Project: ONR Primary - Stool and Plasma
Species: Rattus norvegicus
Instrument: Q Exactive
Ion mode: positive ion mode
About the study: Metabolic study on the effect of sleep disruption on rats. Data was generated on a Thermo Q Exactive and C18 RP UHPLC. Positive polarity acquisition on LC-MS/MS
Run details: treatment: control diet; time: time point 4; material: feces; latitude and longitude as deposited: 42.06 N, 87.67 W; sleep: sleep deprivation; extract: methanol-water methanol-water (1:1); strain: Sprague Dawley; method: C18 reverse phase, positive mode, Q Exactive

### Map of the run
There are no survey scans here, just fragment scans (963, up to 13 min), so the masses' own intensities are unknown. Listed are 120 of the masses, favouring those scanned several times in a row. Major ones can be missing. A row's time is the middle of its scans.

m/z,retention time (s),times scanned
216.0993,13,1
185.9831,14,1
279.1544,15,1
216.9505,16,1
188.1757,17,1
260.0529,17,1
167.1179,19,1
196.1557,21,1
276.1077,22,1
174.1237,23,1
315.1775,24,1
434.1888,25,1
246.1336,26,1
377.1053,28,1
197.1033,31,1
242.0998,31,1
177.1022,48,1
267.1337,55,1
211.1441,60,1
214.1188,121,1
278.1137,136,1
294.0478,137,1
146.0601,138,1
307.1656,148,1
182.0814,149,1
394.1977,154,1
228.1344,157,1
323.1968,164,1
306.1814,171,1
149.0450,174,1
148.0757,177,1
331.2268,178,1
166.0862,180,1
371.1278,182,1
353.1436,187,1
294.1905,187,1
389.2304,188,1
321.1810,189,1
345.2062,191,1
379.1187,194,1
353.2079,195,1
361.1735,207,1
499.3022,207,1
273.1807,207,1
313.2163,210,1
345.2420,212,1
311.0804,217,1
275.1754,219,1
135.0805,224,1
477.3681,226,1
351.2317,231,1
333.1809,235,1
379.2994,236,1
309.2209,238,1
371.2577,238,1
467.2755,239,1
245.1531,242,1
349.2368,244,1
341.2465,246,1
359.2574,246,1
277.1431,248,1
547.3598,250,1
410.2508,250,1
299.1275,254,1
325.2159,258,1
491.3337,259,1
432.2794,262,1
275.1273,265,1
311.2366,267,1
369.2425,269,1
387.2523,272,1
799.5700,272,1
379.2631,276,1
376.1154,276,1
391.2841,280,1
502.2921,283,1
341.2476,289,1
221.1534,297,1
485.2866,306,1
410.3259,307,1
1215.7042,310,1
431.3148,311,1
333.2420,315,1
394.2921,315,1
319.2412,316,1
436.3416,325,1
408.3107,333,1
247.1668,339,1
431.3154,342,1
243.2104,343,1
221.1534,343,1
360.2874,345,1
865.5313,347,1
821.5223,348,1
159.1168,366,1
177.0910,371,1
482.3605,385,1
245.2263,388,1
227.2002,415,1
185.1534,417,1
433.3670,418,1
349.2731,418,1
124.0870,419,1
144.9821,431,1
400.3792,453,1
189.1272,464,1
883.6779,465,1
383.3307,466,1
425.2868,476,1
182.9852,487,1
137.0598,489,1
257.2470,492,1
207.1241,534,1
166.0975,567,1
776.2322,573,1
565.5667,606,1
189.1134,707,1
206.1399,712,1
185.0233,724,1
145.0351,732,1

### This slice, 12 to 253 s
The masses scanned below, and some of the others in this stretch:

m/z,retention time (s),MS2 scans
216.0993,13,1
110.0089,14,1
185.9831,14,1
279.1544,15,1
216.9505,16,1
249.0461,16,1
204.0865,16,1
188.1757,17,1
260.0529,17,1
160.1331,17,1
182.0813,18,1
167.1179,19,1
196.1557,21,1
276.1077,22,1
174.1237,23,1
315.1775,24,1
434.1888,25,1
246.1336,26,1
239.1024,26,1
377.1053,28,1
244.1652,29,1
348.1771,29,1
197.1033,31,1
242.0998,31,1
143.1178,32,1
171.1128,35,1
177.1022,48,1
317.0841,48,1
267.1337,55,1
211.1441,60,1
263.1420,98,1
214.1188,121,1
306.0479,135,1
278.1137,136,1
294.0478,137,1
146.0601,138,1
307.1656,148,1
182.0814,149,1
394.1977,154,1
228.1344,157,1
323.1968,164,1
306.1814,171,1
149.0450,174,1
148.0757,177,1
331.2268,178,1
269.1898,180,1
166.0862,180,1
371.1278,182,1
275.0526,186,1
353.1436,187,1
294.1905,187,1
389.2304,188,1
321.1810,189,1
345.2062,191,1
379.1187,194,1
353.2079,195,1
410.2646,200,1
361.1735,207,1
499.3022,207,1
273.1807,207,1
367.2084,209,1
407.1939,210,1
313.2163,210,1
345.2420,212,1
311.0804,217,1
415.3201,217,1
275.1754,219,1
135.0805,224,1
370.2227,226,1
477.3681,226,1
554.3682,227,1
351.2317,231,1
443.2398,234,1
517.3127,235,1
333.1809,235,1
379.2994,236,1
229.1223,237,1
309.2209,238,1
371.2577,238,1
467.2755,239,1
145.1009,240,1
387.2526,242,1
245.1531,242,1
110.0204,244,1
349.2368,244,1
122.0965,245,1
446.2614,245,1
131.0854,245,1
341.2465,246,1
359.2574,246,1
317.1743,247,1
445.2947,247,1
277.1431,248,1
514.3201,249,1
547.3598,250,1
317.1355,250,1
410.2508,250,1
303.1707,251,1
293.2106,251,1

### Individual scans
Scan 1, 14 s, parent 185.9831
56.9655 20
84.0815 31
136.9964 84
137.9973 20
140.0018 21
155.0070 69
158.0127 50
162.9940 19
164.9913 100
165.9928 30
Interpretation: No confident match or formula.

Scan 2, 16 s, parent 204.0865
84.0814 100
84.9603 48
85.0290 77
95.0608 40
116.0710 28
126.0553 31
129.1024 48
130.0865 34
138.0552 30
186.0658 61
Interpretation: Assigned product ions: 85.0290 C4H5O2+, 84.0814 C5H10N+. Ion formula C8H14NO5+; adduct and structure open.

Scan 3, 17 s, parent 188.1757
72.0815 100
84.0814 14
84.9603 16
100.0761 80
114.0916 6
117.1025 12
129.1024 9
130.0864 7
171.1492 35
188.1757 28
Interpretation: Losses: H3N (ammonia) to 171.1492. N1-Acetylspermidine, C9H21N3O, [M+H]+, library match (level 2). SMILES CC(=O)NCCCNCCCCN A positional isomer or stereoisomer could give the same spectrum.

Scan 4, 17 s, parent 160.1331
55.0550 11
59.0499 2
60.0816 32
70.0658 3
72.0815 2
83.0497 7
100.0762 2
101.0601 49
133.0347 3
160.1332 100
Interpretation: Assigned ions: 101.0601 C5H9O2+, 60.0816 C3H10N+. Ion formula C8H18NO2+; adduct and structure open.

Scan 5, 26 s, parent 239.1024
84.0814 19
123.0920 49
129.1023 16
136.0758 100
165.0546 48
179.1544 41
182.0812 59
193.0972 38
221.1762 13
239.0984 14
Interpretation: Ion formula C11H15N2O4+; adduct and structure open.

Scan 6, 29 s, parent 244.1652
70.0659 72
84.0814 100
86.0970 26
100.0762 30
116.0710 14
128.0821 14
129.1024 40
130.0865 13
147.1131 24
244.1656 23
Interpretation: Peaks explained: 84.0814 C5H10N+, 70.0659 C4H8N+. Ion C11H22N3O3+, likely [M+H]+ of C11H21N3O3; structure open.

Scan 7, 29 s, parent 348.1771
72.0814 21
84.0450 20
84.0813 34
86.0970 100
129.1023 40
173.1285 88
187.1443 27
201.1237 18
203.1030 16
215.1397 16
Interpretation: Ion C14H26N3O7+, likely [M+H]+ of C14H25N3O7; structure open.
Ranked candidates for C14H25N3O7 [M+H]+: Leu-Ser-Glu, CC(C)CC(N)C(=O)NC(CO)C(=O)NC(CCC(=O)O)C(=O)O (14%) | not listed (86%)

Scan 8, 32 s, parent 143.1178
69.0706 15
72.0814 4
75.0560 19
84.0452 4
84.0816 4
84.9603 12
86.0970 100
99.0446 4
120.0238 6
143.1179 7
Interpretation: Fragments: 86.0970 C5H12N+, 75.0560 C2H7N2O+. Ion formula C7H15N2O+; adduct and structure open. Class: Carboxylic acids and derivatives. Possibly formed in the source.

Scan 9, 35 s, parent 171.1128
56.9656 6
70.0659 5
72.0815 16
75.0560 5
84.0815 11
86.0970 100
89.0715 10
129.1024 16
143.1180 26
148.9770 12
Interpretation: Fragment formulas: 143.1180 C7H15N2O+, 129.1024 C6H13N2O+, 86.0970 C5H12N+, 72.0815 C4H10N+. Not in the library, but it fragments like Gly-Ile (CCC(C)C(NC(=O)CN)C(=O)O) offset by -18.0106 = -H2O. That gives C8H15N2O2+. The scaffold is a hypothesis.

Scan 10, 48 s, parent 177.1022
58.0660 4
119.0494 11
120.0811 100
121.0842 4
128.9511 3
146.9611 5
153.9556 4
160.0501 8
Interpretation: Ion formula C10H13N2O+; adduct and structure open. Possibly formed in the source.

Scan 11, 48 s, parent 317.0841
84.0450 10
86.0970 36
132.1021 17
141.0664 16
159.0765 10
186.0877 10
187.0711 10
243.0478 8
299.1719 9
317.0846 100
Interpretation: Fragments with one fitting formula: 159.0765 C6H11N2O3+, 86.0970 C5H12N+, 84.0450 C4H6NO+. Commonly read as 86.0970 (leucine or isoleucine immonium), 84.0450 (glutamate or glutamine fragment), though other structures fit.

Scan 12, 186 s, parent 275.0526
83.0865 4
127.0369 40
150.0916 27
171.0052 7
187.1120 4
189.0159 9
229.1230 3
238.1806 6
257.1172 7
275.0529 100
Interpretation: Ion formula C12H12NaO6+; adduct and structure open.

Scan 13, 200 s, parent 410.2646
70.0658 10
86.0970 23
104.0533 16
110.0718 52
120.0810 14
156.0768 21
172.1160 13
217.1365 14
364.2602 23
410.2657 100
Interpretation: Ion C21H36N3O5+, likely [M+H]+ of C21H35N3O5; structure open.
Ranked candidates for C21H35N3O5 [M+H]+: O=C(O)CCCCCCCCCCCCCC(=O)NC(Cc1cnc[nH]1)C(=O)O (in silico) (19%) | not listed (81%)

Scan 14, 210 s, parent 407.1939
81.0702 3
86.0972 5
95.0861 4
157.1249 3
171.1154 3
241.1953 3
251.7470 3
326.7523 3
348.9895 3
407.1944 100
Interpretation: Ion C22H28N2NaO4+, likely [M+Na]+ of C22H28N2O4; structure open. Another ion of the same compound would help confirm this.

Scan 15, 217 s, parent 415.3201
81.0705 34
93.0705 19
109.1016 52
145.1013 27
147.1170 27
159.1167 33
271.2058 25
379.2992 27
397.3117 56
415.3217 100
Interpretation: Assigned ions: 397.3117 C27H41O2+, 109.1016 C8H13+. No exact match. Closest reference: Muricholic acid, CC(CCC(=O)O)C1CCC2C3C(O)C(O)C4CC(O)CCC4(C)C3CCC12C ([M+H-2H2O]+ 373.2737), shifted by +42.0470 (+C3H6). Ion formula C27H43O3+. Treat the relationship as a lead only.

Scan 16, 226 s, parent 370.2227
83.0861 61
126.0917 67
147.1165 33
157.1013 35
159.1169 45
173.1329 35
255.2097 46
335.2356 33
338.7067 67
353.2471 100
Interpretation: Fragments with one fitting formula: 173.1329 C13H17+, 159.1169 C12H15+, 157.1013 C12H13+, 126.0917 C7H12NO+, 83.0861 C6H11+.

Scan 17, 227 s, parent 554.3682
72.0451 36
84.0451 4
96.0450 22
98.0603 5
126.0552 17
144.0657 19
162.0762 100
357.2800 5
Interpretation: Peaks explained: 162.0762 C6H12NO4+, 96.0450 C5H6NO+, 72.0451 C3H6NO+. Ion C30H52NO8+, likely [M+H]+ of C30H51NO8; structure open.

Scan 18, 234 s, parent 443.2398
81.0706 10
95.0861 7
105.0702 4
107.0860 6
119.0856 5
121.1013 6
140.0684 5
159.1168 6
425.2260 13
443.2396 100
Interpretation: Fragments with one fitting formula: 159.1168 C12H15+, 121.1013 C9H13+, 107.0860 C8H11+, 95.0861 C7H11+, 81.0706 C6H9+.

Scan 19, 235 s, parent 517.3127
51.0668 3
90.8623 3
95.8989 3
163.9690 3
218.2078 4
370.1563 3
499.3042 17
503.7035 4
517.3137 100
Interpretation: Best ion formula, uncertain: C28H46NaO7+. A better scan would help confirm this.

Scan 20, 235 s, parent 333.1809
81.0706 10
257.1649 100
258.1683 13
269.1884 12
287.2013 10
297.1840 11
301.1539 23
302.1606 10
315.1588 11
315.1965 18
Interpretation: Ion C18H25N2O4+, likely [M+H]+ of C18H24N2O4; structure open.

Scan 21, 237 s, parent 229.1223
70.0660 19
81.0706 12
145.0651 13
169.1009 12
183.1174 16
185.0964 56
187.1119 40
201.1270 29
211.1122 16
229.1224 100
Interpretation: Losses from the precursor: H2O to 211.1122, CO to 201.1270, C2H2O to 187.1119, CH2O2 to 183.1174. Fragments with one fitting formula: 169.1009 C13H13+, 81.0706 C6H9+.

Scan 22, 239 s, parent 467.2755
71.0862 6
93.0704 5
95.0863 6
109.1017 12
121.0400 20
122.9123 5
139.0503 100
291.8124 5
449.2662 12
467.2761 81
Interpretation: Best ion formula, uncertain: C24H39N2O7+. A better scan would help confirm this.

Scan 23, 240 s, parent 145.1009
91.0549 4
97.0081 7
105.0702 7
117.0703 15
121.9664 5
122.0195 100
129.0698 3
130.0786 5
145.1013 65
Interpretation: Ion formula C11H13+; adduct and structure open. Much of the strong signal is not assigned to this ion.

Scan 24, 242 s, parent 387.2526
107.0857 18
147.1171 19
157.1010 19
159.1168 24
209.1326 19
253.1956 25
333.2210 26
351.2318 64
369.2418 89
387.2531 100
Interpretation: Ion formula C24H35O4+; adduct and structure open.

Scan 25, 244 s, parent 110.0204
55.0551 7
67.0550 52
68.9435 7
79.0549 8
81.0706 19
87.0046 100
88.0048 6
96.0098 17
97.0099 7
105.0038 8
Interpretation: Likely inorganic or metal-containing ion. A better scan would help confirm this.

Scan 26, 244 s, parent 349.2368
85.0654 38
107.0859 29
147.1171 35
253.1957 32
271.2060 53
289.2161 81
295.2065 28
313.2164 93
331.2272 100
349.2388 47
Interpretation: Assigned product ions: 331.2272 C21H31O3+, 313.2164 C21H29O2+, 289.2161 C19H29O2+, 271.2060 C19H27O+. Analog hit: Alfaxalone | CC(=O)C1CCC2C3CCC4CC(O)CCC4(C)C3C(=O)CC12C | [M+H]+ | delta +15.9949 | +O. Ion C21H33O4+, neutral C21H32O4. The scaffold is a hypothesis.

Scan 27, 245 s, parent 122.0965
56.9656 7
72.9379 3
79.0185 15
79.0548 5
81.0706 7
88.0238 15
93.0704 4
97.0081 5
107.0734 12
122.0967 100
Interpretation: Ion formula C8H12N+; adduct and structure open.

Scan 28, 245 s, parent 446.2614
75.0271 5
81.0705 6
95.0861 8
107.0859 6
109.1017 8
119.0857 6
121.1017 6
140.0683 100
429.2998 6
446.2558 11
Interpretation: Fragments with one fitting formula: 121.1017 C9H13+, 119.0857 C9H11+, 109.1017 C8H13+, 95.0861 C7H11+, 81.0705 C6H9+.

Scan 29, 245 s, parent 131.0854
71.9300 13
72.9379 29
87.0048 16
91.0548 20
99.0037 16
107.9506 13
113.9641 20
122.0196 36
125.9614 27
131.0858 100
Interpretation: Fragments with one fitting formula: 91.0548 C7H7+. Commonly read as 91.0548 (benzyl or tropylium), though other structures fit.

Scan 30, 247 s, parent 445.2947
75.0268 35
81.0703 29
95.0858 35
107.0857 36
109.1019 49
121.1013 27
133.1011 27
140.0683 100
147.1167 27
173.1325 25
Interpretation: Peaks explained: 133.1011 C10H13+, 121.1013 C9H13+, 109.1019 C8H13+, 107.0857 C8H11+, 95.0858 C7H11+, 81.0703 C6H9+. Ion formula C27H41O5+; adduct and structure open.
Ranked candidates for C27H40O5 [M+H]+: CC1COC2(OC3CC4C5CCC6CC(O)CCC6(C)C5CC(=O)C4(C)C3C2C)C(=O)C1 (10%) | CC1COC2(OC3CC4C5CC(=O)C6CC(O)CCC6(C)C5CCC4(C)C3C2C)C(=O)C1 (8%) | not listed (82%)

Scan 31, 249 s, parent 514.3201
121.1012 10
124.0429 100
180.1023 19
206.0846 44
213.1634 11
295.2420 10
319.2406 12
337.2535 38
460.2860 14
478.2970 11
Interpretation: Ion C27H48NO6S+, likely [M+H]+ of C27H47NO6S; structure open.
Ranked candidates for C27H47NO6S [M+H]+: CC(CCC(=O)NCCS(C)(=O)=O)C1CCC2C3C(O)CC4CC(O)CCC4(C)C3CC(O)C12C (16%) | CC(CCC(=O)NCCS(C)(=O)=O)C1CCC2C3C(O)C(O)C4CC(O)CCC4(C)C3CCC12C (in silico) (4%) | not listed (80%)

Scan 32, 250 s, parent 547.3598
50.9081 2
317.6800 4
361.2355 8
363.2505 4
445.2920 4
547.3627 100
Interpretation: Best ion formula, uncertain: C30H52NaO7+.
Ranked candidates for C30H52O7 [M+Na]+: CC(C)(O)C1CCC(C)(C2CCC(C)(C3CCC(C4(C)CCC(C5(C)CCC(C(C)(C)O)O5)O4)O3)O2)O1 (7%) | CCCCCC(C=CC1C(OC2CCCCO2)CC(O)C1CCCCCCC(=O)O)OC1CCCCO1 (6%) | CCCCCC(C=CC1C(OC(=O)C(C)(C)C)CC(O)C1CCCCCCC(=O)O)OC(=O)C(C)(C)C (in silico) (3%) | not listed (84%)

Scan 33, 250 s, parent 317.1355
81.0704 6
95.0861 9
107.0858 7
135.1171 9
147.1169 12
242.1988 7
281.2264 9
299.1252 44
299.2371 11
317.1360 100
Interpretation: Assigned ions: 299.1252 C16H20NaO4+, 147.1169 C11H15+, 135.1171 C10H15+. Ion C16H22NaO5+, likely [M+Na]+ of C16H22O5; structure open.

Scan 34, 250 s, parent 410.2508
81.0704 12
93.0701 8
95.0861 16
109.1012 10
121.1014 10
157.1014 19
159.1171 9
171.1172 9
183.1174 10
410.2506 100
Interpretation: Best ion formula, uncertain: C20H37NNaO6+. Another ion of the same compound would help confirm this.

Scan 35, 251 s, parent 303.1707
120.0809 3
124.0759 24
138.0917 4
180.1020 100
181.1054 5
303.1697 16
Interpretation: Fragment formulas: 180.1020 C10H14NO2+, 138.0917 C8H12NO+, 124.0759 C7H10NO+. Best ion formula, uncertain: C17H23N2O3+.

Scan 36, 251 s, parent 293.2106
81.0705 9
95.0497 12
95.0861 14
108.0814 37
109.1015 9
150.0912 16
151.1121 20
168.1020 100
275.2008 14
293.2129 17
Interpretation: Peaks explained: 275.2008 C18H27O2+, 151.1121 C10H15O+, 95.0861 C7H11+. Ion formula C18H29O3+; adduct and structure open. Much of the strong signal is not assigned to this ion.

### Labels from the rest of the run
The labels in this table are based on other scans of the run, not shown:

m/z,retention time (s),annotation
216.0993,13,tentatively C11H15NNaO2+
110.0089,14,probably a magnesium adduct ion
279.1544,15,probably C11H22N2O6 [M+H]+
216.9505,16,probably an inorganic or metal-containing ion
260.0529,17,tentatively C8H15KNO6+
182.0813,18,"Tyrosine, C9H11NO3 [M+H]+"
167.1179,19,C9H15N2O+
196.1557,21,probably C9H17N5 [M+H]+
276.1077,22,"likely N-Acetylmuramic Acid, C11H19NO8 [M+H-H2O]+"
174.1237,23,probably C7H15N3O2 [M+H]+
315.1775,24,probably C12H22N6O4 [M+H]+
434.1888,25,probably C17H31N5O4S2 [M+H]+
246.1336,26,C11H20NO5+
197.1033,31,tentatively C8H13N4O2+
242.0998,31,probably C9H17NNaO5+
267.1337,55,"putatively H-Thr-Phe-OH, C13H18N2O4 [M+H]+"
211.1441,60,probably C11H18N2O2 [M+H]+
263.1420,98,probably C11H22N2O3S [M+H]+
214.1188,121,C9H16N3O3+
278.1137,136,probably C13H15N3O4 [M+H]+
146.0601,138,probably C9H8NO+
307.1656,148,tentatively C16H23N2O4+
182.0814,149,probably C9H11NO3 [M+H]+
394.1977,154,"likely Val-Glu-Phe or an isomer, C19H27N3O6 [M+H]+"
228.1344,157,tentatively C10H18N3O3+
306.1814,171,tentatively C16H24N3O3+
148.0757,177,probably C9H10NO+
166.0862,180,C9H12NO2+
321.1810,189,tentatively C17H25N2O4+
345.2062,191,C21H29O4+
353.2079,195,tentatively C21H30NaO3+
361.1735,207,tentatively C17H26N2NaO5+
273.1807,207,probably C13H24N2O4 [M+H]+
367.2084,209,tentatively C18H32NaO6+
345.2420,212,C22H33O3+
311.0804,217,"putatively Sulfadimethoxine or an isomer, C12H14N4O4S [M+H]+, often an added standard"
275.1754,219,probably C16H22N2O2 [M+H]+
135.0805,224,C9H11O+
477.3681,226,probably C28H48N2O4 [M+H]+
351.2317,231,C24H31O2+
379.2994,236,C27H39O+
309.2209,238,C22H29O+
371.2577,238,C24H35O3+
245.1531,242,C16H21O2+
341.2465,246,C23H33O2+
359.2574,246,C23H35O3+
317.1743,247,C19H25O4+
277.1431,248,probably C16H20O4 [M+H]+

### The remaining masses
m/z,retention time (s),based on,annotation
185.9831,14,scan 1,unassigned
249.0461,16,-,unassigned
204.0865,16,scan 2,C8H14NO5+
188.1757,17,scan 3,"putatively N1-Acetylspermidine, C9H21N3O [M+H]+"
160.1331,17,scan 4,C8H18NO2+
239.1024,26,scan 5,C11H15N2O4+
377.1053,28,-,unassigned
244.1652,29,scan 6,probably C11H21N3O3 [M+H]+
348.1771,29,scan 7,probably C14H25N3O7 [M+H]+
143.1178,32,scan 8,C7H15N2O+
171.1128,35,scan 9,C8H15N2O2+
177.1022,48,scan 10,C10H13N2O+
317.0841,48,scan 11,unassigned
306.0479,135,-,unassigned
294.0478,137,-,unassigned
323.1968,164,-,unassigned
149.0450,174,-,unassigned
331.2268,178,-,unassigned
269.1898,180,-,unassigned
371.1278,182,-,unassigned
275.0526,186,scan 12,C12H12NaO6+
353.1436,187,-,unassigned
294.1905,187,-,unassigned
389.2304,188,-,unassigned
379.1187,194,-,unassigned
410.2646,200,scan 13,probably C21H35N3O5 [M+H]+
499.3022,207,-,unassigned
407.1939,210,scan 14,probably C22H28N2O4 [M+Na]+
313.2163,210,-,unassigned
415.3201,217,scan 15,C27H43O3+
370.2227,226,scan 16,unassigned
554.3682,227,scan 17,probably C30H51NO8 [M+H]+
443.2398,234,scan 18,unassigned
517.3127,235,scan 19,tentatively C28H46NaO7+
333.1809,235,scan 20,probably C18H24N2O4 [M+H]+
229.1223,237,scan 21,unassigned
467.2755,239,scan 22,tentatively C24H39N2O7+
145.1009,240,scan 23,probably C11H13+ (the spectrum may be mixed)
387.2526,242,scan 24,C24H35O4+
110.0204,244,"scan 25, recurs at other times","probably an inorganic or metal-containing ion (perhaps background, or a peak's tail)"
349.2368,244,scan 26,probably C21H32O4 [M+H]+
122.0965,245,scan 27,probably C8H12N+
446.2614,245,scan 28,unassigned
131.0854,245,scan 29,unassigned
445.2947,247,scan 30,C27H41O5+
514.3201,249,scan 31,probably C27H47NO6S [M+H]+
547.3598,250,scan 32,tentatively C30H52NaO7+
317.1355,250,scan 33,probably C16H22O5 [M+Na]+
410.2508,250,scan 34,tentatively C20H37NNaO6+
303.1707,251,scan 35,tentatively C17H23N2O3+
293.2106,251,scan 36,probably C18H29O3+ (the spectrum may be mixed)